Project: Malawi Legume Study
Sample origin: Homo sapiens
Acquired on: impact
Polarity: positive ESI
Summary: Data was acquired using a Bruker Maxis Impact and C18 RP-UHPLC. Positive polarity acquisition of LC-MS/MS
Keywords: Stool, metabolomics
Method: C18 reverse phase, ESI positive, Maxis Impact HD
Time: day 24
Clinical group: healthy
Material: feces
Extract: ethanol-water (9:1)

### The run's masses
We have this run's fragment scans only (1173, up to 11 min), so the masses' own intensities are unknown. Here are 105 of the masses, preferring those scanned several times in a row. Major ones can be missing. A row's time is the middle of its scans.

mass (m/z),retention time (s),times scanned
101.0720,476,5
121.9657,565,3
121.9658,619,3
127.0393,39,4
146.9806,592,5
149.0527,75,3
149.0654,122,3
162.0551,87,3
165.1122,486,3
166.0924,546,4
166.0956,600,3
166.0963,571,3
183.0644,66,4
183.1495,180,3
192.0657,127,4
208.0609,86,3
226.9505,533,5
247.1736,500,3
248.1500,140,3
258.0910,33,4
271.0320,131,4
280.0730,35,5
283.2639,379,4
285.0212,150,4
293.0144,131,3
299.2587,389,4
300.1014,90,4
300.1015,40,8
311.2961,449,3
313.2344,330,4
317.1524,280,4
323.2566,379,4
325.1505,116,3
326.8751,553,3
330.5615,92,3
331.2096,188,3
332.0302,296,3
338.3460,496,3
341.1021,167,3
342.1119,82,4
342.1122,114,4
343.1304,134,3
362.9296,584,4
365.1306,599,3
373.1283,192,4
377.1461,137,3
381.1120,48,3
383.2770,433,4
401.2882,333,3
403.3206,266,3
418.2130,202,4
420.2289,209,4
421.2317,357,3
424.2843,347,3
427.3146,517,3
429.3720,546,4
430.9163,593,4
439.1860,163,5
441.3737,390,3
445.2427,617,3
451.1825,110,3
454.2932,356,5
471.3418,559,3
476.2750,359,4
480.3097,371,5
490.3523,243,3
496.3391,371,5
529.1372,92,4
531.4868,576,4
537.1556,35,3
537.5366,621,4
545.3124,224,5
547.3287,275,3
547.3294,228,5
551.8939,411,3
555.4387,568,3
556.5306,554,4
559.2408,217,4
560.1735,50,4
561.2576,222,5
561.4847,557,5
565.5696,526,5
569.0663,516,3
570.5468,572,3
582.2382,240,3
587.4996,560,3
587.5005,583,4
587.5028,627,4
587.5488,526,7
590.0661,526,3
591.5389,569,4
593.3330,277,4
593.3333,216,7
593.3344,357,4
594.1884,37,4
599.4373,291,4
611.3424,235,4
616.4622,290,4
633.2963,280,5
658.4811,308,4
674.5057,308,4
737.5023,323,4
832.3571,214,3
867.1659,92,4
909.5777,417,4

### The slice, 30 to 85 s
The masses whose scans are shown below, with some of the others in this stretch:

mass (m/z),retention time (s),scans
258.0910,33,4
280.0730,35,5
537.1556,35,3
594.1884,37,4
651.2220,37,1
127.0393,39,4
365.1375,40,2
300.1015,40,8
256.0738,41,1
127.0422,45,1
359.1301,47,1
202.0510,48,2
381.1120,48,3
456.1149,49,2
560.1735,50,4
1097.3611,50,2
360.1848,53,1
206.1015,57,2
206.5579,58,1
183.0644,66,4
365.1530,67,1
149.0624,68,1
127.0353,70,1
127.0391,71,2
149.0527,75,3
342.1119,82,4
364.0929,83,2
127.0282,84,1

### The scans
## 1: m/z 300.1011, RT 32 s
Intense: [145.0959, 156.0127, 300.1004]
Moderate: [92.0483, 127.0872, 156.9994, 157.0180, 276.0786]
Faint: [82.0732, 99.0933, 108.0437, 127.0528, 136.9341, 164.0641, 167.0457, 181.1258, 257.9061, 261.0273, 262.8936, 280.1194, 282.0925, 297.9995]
Tentative composition C12H18N3O4S+.
Peaks:
  92.0483 = C6H6N+
  108.0437 = C6H6NO+
  127.0872 = C6H11N2O+
  156.0127 = C6H6NO2S+
  167.0457 = C7H7N2O3+
  282.0925 = C12H16N3O3S+ loss of H2O
  300.1004 = C12H18N3O4S+ precursor
Chance of each structure for C12H17N3O4S [M+H]+:
  CCOC(=O)CC(C)=NNS(=O)(=O)c1ccc(N)cc1 (0.14)
  none of these (0.86)

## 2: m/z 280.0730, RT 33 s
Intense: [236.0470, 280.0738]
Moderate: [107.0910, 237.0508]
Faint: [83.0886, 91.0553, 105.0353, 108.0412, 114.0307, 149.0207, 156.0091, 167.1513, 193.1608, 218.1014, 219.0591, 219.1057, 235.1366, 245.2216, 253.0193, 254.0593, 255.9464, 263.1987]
C10H15N3NaO3S+; most likely C10H15N3O3S as [M+Na]+. No structure assigned. This ion alone may not settle the call.
Peaks:
  91.0553 = C7H7+
  149.0207 = C6H6NaO3+
  156.0091 = C4H7NNaO2S+
  236.0470 = C8H11N3NaO2S+ loss of C2H4O
  280.0738 = C10H15N3NaO3S+ precursor

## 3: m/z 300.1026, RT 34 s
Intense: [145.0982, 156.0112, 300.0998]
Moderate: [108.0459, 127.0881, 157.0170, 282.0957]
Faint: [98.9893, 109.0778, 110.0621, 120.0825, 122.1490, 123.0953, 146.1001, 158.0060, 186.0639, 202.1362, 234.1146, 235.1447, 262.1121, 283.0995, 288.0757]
C12H18N3O4S+; most likely C12H17N3O4S as [M+H]+. No structure assigned. Likely class: Benzene and substituted derivatives.
Peaks:
  98.9893 = C4H3OS+
  145.0982 = C6H13N2O2+
  156.0112 = C6H6NO2S+
  300.0998 = C12H18N3O4S+ precursor

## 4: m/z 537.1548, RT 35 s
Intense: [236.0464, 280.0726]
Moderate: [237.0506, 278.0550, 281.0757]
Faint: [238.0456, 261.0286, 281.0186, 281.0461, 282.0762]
Appears at about the same time as scan 2, and the two masses fit one molecule, C10H15N3O3S, as [M+Na]+ there and [2M+Na]+ here. Without that clue: Formula candidates: C24H29N2O10S+, score 0.08. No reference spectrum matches.

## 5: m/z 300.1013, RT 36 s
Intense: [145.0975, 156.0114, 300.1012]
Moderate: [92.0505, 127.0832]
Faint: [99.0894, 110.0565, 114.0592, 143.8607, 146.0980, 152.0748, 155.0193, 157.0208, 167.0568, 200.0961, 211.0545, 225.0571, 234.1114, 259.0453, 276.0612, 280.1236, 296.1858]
C12H18N3O4S+; most likely C12H17N3O4S as [M+H]+. No structure assigned. Likely class: Benzene and substituted derivatives. A better scan would help confirm this.
Peaks:
  92.0505 = C6H6N+
  145.0975 = C6H13N2O2+
  156.0114 = C6H6NO2S+
  225.0571 = C11H13O3S+ loss of CH5N3O
  300.1012 = C12H18N3O4S+ precursor

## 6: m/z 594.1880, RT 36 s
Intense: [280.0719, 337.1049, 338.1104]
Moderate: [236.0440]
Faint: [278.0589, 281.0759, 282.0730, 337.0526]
No formula scored well. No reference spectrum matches.

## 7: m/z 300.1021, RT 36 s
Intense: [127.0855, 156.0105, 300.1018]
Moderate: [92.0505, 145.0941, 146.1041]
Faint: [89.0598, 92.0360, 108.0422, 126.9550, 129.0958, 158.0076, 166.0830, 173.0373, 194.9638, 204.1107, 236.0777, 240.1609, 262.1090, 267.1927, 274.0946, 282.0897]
C12H18N3O4S+; most likely C12H17N3O4S as [M+H]+. No structure assigned. Likely class: Benzene and substituted derivatives.
Peaks:
  89.0598 = C4H9O2+
  92.0505 = C6H6N+
  127.0855 = C6H11N2O+
  156.0105 = C6H6NO2S+
  166.0830 = C4H12N3O4+
  173.0373 = C6H9N2O2S+
  282.0897 = C12H16N3O3S+ loss of H2O
  300.1018 = C12H18N3O4S+ precursor

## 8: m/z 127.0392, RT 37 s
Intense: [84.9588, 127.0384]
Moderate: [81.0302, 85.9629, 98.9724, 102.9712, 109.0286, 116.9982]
Tentative composition C6H7O3+. The call may need more than this one scan.

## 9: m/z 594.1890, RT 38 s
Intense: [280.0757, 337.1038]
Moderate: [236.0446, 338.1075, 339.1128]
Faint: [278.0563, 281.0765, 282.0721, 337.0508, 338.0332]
No formula scored well. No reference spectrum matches.

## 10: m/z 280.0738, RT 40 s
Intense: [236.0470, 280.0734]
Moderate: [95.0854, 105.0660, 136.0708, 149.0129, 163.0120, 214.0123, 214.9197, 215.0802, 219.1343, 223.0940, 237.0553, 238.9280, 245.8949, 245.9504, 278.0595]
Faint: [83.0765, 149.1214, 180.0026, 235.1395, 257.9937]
Tentative composition C10H15N3NaO3S+. This ion alone may not settle the call.
Peaks:
  95.0854 = C7H11+
  105.0660 = C3H9N2O2+
  136.0708 = C3H10N3O3+
  163.0120 = C5H4N2NaO3+
  215.0802 = C10H12N2NaO2+ loss of H3NOS
  236.0470 = C8H11N3NaO2S+ loss of C2H4O
  280.0734 = C10H15N3NaO3S+ precursor

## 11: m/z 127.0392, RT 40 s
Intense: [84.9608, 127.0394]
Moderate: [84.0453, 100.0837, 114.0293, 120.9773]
Tentative composition C6H7O3+.

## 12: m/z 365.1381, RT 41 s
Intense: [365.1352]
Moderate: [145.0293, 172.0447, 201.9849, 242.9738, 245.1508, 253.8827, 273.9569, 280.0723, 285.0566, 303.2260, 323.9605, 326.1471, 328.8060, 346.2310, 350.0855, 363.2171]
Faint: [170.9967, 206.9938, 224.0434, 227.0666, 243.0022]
Ion formula C20H22NaO5+; adduct and structure open. This ion alone may not settle the call.

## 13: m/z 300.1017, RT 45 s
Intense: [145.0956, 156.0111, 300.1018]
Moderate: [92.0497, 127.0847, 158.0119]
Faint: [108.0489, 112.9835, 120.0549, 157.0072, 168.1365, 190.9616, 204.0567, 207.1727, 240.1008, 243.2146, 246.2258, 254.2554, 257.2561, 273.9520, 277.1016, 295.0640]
C12H18N3O4S+; most likely C12H17N3O4S as [M+H]+. No structure assigned.
Peaks:
  92.0497 = C6H6N+
  108.0489 = C3H10NOS+
  120.0549 = C6H6N3+
  156.0111 = C6H6NO2S+
  157.0072 = C5H5N2O2S+
  300.1018 = C12H18N3O4S+ precursor

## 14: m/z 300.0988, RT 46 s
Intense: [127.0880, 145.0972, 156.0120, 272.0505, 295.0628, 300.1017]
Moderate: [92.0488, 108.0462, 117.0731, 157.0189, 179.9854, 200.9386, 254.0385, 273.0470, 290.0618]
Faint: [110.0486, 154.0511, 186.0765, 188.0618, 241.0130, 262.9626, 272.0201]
C12H18N3O4S+; most likely C12H17N3O4S as [M+H]+. No structure assigned. A better scan would help confirm this.
Peaks:
  92.0488 = C6H6N+
  117.0731 = C6H13S+
  145.0972 = C6H13N2O2+
  154.0511 = C7H8NO3+
  156.0120 = C6H6NO2S+
  186.0765 = C8H12NO4+
  300.1017 = C12H18N3O4S+ precursor

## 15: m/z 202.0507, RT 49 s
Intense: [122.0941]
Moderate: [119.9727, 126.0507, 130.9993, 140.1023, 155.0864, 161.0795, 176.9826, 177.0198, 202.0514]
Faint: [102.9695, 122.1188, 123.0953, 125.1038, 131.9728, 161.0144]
Losses from the precursor: SO3 to 122.0941. No formula scored well. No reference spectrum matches.

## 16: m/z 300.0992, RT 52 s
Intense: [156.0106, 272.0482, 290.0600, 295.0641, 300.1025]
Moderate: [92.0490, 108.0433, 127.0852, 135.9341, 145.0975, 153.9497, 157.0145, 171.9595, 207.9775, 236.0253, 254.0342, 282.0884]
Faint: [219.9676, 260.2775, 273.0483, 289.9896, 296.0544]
Tentative composition C12H18N3O4S+. A better scan would help confirm this.

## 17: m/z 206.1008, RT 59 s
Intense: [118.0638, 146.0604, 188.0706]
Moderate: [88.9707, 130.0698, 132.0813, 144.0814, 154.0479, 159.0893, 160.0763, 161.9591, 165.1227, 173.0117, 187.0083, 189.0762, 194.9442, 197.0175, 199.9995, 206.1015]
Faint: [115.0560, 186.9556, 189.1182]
Low-mass fragments fit 144.0814 C10H10N+, 132.0813 C9H10N+. No formula scored well. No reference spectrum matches.

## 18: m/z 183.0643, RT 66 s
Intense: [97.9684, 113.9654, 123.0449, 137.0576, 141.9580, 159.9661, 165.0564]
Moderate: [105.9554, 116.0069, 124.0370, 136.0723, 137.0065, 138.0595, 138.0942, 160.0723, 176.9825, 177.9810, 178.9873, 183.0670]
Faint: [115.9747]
Ion formula C9H11O4+; adduct and structure open. A better scan would help confirm this. Much of the strong signal is not assigned to this ion.

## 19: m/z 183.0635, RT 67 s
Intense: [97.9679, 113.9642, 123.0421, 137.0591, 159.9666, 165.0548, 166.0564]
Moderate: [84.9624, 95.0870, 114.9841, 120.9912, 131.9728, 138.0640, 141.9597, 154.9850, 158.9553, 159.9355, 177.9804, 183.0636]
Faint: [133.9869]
Ion formula C9H11O4+; adduct and structure open. Much of the strong signal is not assigned to this ion.

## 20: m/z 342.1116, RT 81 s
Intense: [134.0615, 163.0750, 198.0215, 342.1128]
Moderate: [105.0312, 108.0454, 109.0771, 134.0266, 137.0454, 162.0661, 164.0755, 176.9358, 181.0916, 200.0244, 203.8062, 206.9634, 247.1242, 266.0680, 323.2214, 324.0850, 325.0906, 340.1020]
Low-mass fragments fit 109.0771 C6H9N2+, 108.0454 C6H6NO+. No formula scored well. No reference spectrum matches.

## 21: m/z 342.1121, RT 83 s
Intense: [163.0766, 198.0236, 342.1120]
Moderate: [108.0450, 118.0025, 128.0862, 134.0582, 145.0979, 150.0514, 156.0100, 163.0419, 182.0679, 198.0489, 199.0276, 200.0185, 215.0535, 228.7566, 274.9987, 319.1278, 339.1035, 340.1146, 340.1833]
Formula candidates: C14H20N3O5S+, score 0.16. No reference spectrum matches.

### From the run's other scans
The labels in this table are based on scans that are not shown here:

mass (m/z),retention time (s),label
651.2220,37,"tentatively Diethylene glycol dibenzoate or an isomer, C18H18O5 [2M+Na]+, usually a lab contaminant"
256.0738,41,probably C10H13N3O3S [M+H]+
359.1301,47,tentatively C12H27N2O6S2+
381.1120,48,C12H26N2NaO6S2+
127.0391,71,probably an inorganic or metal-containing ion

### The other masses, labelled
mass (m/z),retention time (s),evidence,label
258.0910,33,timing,probably [M+H]+ of the molecule that gives 280.0730 (C10H15N3O3S)
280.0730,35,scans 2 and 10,probably C10H15N3O3S [M+Na]+
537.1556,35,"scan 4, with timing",probably [2M+Na]+ of the molecule that gives 280.0730 (C10H15N3O3S)
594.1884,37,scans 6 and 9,not assigned
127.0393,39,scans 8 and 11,tentatively C6H7O3+
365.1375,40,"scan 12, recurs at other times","probably C20H22NaO5+ (perhaps background, or a peak's tail)"
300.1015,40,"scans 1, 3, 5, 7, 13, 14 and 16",probably C12H17N3O4S [M+H]+
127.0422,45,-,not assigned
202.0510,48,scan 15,not assigned
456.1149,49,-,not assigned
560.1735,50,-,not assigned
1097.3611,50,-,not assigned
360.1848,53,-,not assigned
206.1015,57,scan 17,not assigned
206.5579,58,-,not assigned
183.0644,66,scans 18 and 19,probably C9H11O4+ (the spectrum may be mixed)
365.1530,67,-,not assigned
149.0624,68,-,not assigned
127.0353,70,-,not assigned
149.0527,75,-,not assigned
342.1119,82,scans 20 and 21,not assigned
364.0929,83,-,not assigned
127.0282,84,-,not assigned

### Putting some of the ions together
- At 35 s, 3 masses probably come from one molecule, C10H15N3O3S: 280.0730 [M+Na]+, 258.0910 [M+H]+ and 537.1556 [2M+Na]+.